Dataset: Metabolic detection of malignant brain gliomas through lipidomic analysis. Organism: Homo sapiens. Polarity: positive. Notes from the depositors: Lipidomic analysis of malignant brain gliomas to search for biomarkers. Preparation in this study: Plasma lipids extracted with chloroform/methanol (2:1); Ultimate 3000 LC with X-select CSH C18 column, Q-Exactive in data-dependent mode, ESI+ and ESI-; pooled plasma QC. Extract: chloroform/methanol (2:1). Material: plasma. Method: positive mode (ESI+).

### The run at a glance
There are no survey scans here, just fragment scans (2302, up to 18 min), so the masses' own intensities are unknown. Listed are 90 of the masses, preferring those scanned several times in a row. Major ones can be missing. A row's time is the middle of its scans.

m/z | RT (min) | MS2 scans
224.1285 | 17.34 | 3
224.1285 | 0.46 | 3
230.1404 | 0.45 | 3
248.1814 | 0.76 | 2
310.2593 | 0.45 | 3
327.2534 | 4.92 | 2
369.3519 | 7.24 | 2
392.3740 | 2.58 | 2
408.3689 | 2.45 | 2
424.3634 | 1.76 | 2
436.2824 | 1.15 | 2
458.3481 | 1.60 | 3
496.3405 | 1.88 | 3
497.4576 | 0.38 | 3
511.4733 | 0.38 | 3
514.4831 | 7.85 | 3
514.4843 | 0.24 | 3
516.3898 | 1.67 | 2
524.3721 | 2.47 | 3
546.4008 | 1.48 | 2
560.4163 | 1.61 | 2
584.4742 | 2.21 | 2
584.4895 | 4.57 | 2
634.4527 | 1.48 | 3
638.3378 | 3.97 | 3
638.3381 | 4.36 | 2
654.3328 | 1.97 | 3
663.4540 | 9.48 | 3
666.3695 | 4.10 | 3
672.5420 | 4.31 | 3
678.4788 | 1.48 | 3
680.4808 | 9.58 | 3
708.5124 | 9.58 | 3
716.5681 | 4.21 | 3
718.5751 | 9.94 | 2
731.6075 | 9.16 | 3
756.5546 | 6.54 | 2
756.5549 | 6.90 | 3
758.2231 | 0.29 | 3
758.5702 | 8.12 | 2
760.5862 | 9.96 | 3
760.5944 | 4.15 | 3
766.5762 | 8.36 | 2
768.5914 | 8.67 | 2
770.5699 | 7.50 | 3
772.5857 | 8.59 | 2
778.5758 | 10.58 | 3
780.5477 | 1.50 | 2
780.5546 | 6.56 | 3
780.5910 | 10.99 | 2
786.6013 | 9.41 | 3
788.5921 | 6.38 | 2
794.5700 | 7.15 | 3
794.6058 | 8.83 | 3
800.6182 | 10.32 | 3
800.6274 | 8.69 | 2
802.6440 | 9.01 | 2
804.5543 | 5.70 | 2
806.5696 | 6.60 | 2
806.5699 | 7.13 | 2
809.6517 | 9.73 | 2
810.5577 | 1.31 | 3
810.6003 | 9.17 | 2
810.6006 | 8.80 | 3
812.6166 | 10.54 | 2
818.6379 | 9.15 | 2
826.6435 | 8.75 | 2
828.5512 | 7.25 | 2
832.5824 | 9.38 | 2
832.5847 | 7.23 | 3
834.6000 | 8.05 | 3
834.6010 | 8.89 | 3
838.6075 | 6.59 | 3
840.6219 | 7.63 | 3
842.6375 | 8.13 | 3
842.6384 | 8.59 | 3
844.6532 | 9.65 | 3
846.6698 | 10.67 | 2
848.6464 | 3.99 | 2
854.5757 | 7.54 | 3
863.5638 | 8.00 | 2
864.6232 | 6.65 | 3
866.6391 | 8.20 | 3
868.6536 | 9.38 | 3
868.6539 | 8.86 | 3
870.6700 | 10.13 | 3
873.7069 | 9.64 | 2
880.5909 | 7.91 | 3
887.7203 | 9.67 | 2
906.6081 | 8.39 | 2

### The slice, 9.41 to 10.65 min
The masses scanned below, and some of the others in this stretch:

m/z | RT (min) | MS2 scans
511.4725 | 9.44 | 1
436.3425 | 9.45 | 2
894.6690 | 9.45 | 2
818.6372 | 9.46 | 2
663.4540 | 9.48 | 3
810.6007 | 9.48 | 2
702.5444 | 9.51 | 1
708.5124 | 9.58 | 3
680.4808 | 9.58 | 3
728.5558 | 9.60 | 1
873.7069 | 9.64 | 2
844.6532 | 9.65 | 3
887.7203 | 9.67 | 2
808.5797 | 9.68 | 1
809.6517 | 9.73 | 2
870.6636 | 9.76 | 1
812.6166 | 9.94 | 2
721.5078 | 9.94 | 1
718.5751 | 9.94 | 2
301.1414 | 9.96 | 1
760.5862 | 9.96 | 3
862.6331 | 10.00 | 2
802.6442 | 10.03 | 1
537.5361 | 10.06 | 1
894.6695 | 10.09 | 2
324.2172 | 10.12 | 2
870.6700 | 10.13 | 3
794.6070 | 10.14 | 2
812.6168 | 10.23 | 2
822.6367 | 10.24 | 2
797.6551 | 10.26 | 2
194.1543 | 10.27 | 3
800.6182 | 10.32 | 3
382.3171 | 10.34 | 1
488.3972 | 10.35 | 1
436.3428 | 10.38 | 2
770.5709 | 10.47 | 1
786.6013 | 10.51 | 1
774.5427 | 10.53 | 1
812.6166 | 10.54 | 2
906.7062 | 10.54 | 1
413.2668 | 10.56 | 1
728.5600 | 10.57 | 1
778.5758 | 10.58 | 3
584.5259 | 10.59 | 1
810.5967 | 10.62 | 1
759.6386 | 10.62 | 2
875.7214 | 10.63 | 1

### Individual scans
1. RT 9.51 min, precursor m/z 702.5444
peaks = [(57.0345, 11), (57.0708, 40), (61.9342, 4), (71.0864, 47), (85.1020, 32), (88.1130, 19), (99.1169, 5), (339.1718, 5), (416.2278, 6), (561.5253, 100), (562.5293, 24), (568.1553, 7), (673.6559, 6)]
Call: Likely the lipid LPE 34:2 (C39H76NO7P, [M+H]+). (p = 0.72).
Annotated peaks:
561.5253 C37H69O3+ loss of C2H8NO4P
99.1169 C7H15+
88.1130 C5H14N+
85.1020 C6H13+
71.0864 C5H11+
57.0708 C4H9+
57.0345 C3H5O+

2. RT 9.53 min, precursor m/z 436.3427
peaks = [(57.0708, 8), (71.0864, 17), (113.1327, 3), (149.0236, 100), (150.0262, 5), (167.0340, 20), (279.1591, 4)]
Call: C26H46NO4+; most likely C26H42O4 as [M+NH4]+. No structure assigned. (p = 0.93). Class: Benzene and substituted derivatives.
Possible structures for C26H42O4 [M+NH4]+ (probability):
Dinonyl phthalate, CCCCCCCCCOC(=O)c1ccccc1C(=O)OCCCCCCCCC (11%)
Octyl decyl phthalate, CCCCCCCCCCOC(=O)c1ccccc1C(=O)OCCCCCCCC (5%)
1-O-heptyl 2-O-undecyl benzene-1,2-dicarboxylate, CCCCCCCCCCCOC(=O)c1ccccc1C(=O)OCCCCCCC (4%)
bis(2-ethylheptyl) benzene-1,2-dicarboxylate, CCCCCC(CC)COC(=O)c1ccccc1C(=O)OCC(CC)CCCCC (3%)
something else (77%)
Annotated peaks:
167.0340 C8H7O4+
149.0236 C8H5O3+
71.0864 C5H11+
57.0708 C4H9+

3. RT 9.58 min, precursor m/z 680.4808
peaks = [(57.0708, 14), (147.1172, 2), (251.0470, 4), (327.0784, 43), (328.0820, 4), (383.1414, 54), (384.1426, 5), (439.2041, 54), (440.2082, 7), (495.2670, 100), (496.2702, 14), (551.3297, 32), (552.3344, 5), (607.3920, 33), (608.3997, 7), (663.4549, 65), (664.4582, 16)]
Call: [M+NH4]+ of C42H63O4P, probably Tris(2,4-di-tert-butylphenyl)phosphate, CC(C)(C)c1ccc(OP(=O)(Oc2ccc(C(C)(C)C)cc2C(C)(C)C)Oc2ccc(C(C)(C)C)cc2C(C)(C)C)c(C(C)(C)C)c1. (p = 0.86). Class: Organic phosphoric acids and derivatives.
Possible structures for C42H63O4P [M+NH4]+ (probability):
Tris(2,4-di-tert-butylphenyl)phosphate, CC(C)(C)c1ccc(OP(=O)(Oc2ccc(C(C)(C)C)cc2C(C)(C)C)Oc2ccc(C(C)(C)C)cc2C(C)(C)C)c(C(C)(C)C)c1 (86%)
something else (14%)
Annotated peaks:
663.4549 C42H64O4P+ loss of NH3
551.3297 C34H48O4P+ loss of C8H19N
495.2670 C30H40O4P+ loss of C12H27N
439.2041 C26H32O4P+
383.1414 C22H24O4P+
57.0708 C4H9+ (piece *C(C)(C)C)

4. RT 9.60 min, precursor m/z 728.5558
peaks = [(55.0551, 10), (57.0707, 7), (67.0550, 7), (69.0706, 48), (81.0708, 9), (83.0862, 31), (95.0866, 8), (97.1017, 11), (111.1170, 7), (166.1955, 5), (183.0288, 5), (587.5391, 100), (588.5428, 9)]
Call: Ion formula C41H79NO7P+; adduct and structure open. (p = 0.98). Class: Glycerophospholipids.
Annotated peaks:
111.1170 C8H15+
97.1017 C7H13+
95.0866 C7H11+
83.0862 C6H11+
81.0708 C6H9+
69.0706 C5H9+
67.0550 C5H7+
57.0707 C4H9+
55.0551 C4H7+

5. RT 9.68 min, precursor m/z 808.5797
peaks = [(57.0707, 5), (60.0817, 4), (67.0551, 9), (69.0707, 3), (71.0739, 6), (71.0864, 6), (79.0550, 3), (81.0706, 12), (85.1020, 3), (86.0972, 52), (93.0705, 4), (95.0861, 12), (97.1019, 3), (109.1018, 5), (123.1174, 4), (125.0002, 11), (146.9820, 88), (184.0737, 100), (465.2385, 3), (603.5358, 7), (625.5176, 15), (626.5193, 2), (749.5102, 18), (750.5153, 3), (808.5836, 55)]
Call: Ion formula probably C44H84NNaO8P+. (p = 0.81). Class: Glycerophospholipids.
Annotated peaks:
808.5836 C44H84NNaO8P+ precursor
625.5176 C39H70NaO4+ loss of C5H14NO4P
146.9820 C2H5NaO4P+
109.1018 C8H13+
95.0861 C7H11+
86.0972 C5H12N+
81.0706 C6H9+
71.0864 C5H11+
67.0551 C5H7+
57.0707 C4H9+

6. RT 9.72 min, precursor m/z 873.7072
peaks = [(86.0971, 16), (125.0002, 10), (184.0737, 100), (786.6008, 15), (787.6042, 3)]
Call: C49H98N2O8P+; most likely C49H94NO8P as [M+NH4]+. No structure assigned. (p = 0.74).
Annotated peaks:
184.0737 C5H15NO4P+
125.0002 C2H6O4P+
86.0971 C5H12N+

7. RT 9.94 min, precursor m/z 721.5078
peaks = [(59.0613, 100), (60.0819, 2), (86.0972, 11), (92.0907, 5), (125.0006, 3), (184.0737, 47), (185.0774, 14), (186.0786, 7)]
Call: By mass alone: 86.0972 C5H12N+, 59.0613 C2H7N2+. No formula scored well. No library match.

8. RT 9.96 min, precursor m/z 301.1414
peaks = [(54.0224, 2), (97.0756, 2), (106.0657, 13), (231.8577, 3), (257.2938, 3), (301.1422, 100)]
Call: Ion formula probably C14H17N6O2+. (p = 0.51).
Annotated peaks:
301.1422 C14H17N6O2+ precursor
106.0657 C7H8N+ loss of C7H9N5O2
97.0756 C5H9N2+

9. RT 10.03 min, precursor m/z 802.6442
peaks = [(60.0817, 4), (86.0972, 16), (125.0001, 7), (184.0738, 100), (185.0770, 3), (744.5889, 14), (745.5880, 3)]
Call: Tentatively the lipid SM 39:3;O3 (C44H85N2O7P, [M+NH4]+). (p = 0.61).
Annotated peaks:
184.0738 C5H15NO4P+
125.0001 C2H6O4P+
86.0972 C5H12N+

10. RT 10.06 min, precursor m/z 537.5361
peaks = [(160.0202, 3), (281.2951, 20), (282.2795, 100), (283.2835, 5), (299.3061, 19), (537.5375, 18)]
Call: Ion formula C34H69N2O2+; adduct and structure open.

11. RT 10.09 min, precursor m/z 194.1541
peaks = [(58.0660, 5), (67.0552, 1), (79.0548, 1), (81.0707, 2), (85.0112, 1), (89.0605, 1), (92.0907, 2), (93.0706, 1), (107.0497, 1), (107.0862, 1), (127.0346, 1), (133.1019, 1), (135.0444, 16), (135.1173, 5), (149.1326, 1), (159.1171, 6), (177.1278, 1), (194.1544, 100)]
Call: C12H20NO+; most likely C12H19NO as [M+H]+. No structure assigned. (p = 0.73).
Annotated peaks:
194.1544 C12H20NO+ precursor
177.1278 C12H17O+ loss of NH3
159.1171 C12H15+ loss of H2O + NH3
149.1326 C11H17+ loss of CH3NO
135.1173 C10H15+ loss of C2H5NO
133.1019 C10H13+ loss of C2H7NO
107.0862 C8H11+ loss of C4H9NO
107.0497 C7H7O+ loss of C5H13N
93.0706 C7H9+ loss of C5H11NO
81.0707 C6H9+ loss of C6H11NO
79.0548 C6H7+ loss of C6H13NO
67.0552 C5H7+ loss of C7H13NO
58.0660 C3H8N+ loss of C9H12O

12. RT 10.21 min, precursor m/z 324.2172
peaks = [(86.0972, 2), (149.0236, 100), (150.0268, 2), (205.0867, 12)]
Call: [M+NH4]+ of C18H26O4; a weak lead is 2-O-(3-methylbutyl) 1-O-pentyl benzene-1,2-dicarboxylate, CCCCCOC(=O)c1ccccc1C(=O)OCCC(C)C or something close to it. (p = 0.51). Class: Benzene and substituted derivatives.
Annotated peaks:
149.0236 C8H5O3+

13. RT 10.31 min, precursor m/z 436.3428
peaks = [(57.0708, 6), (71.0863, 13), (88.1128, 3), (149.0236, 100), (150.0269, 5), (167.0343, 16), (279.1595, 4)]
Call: C26H46NO4+; most likely C26H42O4 as [M+NH4]+. No structure assigned. (p = 0.93). Class: Benzene and substituted derivatives.
Possible structures for C26H42O4 [M+NH4]+ (probability):
Dinonyl phthalate, CCCCCCCCCOC(=O)c1ccccc1C(=O)OCCCCCCCCC (11%)
Octyl decyl phthalate, CCCCCCCCCCOC(=O)c1ccccc1C(=O)OCCCCCCCC (5%)
1-O-heptyl 2-O-undecyl benzene-1,2-dicarboxylate, CCCCCCCCCCCOC(=O)c1ccccc1C(=O)OCCCCCCC (4%)
bis(2-ethylheptyl) benzene-1,2-dicarboxylate, CCCCCC(CC)COC(=O)c1ccccc1C(=O)OCC(CC)CCCCC (3%)
something else (77%)
Annotated peaks:
167.0343 C8H7O4+
149.0236 C8H5O3+
71.0863 C5H11+
57.0708 C4H9+

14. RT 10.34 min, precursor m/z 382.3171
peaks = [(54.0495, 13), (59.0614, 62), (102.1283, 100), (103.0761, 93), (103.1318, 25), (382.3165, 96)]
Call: By mass alone: 103.0761 C5H11O2+, 102.1283 C6H16N+. No formula scored well. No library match.

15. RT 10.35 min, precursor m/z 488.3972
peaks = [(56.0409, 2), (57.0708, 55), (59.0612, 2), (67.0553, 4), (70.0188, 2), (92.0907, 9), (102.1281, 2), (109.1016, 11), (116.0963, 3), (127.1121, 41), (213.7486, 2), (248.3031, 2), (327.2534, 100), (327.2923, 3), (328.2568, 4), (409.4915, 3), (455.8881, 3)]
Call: Ion formula probably C27H54NO6+.
Annotated peaks:
127.1121 C8H15O+
109.1016 C8H13+
57.0708 C4H9+

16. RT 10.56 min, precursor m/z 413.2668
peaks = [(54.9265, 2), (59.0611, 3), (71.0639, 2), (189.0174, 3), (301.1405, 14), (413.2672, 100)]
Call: Ion formula C24H38NaO4+; adduct and structure open.

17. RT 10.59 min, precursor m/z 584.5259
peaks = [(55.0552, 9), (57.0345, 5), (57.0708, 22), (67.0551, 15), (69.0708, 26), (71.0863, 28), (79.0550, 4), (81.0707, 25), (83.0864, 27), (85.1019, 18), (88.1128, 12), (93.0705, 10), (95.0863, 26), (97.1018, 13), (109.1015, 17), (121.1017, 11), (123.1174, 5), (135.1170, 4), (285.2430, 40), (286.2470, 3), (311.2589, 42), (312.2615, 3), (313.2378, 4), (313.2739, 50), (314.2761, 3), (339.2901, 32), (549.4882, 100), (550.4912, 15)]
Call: Ion formula C35H70NO5+; adduct and structure open. (p = 1.00). Class: Glycerolipids.
Annotated peaks:
339.2901 C21H39O3+
311.2589 C19H35O3+
285.2430 C17H33O3+
135.1170 C10H15+
123.1174 C9H15+
121.1017 C9H13+
109.1015 C8H13+
97.1018 C7H13+
95.0863 C7H11+
93.0705 C7H9+
85.1019 C6H13+
83.0864 C6H11+
81.0707 C6H9+
79.0550 C6H7+
71.0863 C5H11+
69.0708 C5H9+
67.0551 C5H7+
57.0708 C4H9+
57.0345 C3H5O+
55.0552 C4H7+

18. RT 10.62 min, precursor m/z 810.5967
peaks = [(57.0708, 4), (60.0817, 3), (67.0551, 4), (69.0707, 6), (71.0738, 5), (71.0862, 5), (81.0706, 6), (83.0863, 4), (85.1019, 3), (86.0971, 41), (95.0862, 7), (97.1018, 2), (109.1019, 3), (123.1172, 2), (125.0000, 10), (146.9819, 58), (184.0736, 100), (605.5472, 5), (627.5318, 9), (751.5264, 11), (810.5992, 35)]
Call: Ion formula C44H86NNaO8P+; adduct and structure open. A better scan would help confirm this. (p = 0.92).
Annotated peaks:
810.5992 C44H86NNaO8P+ precursor
751.5264 C41H77NaO8P+ loss of C3H9N
146.9819 C2H5NaO4P+
95.0862 C7H11+
86.0971 C5H12N+
83.0863 C6H11+
81.0706 C6H9+
71.0862 C5H11+
69.0707 C5H9+

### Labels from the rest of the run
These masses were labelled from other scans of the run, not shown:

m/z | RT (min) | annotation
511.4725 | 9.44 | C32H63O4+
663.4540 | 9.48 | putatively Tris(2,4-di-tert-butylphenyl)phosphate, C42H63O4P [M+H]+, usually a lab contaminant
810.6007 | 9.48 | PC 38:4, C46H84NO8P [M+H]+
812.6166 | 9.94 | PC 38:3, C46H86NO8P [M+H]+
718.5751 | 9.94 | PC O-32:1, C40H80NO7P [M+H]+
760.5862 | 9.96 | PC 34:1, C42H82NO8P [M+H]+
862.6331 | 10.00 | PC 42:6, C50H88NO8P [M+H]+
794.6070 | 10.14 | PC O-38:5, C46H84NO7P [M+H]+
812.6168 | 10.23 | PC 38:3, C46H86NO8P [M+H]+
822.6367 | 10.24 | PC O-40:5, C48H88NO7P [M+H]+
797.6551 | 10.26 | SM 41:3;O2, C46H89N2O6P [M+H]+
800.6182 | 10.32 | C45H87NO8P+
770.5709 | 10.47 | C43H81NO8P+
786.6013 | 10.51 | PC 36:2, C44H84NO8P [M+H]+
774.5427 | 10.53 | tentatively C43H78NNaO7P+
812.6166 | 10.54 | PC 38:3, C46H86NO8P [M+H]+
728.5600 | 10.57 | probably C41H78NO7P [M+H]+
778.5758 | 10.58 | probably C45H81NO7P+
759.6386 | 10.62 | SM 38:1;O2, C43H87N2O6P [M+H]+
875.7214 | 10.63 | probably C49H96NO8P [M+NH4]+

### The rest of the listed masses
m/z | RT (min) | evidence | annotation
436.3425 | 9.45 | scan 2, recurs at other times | probably C26H42O4 [M+NH4]+ (perhaps background, or a peak's tail)
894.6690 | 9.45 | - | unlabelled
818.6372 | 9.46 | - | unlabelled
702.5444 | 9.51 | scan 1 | likely LPE 34:2, C39H76NO7P [M+H]+
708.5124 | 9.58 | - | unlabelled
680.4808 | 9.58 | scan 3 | likely Tris(2,4-di-tert-butylphenyl)phosphate, C42H63O4P [M+NH4]+, usually a lab contaminant
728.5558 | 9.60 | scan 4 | C41H79NO7P+
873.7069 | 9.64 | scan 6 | probably C49H94NO8P [M+NH4]+
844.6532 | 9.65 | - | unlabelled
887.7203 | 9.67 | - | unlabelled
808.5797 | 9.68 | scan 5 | tentatively C44H84NNaO8P+
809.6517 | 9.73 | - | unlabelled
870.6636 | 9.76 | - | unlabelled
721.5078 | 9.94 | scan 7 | unlabelled
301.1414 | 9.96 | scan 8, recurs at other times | tentatively C14H17N6O2+ (perhaps background, or a peak's tail)
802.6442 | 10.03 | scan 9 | tentatively SM 39:3;O3, C44H85N2O7P [M+NH4]+
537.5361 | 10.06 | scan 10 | probably C34H69N2O2+
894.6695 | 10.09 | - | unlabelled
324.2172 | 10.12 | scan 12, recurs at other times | tentatively 2-O-(3-methylbutyl) 1-O-pentyl benzene-1,2-dicarboxylate or an isomer, C18H26O4 [M+NH4]+, usually a lab contaminant (perhaps background, or a peak's tail)
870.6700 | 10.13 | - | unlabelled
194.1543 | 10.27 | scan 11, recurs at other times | probably C12H19NO [M+H]+ (perhaps background, or a peak's tail)
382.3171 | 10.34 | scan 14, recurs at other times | unlabelled (perhaps background, or a peak's tail)
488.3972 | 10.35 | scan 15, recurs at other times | tentatively C27H54NO6+ (perhaps background, or a peak's tail)
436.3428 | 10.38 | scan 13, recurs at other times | probably C26H42O4 [M+NH4]+ (perhaps background, or a peak's tail)
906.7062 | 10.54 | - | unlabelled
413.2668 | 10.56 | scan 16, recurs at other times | probably C24H38NaO4+ (perhaps background, or a peak's tail)
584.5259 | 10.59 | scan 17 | C35H70NO5+
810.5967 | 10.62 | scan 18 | probably C44H86NNaO8P+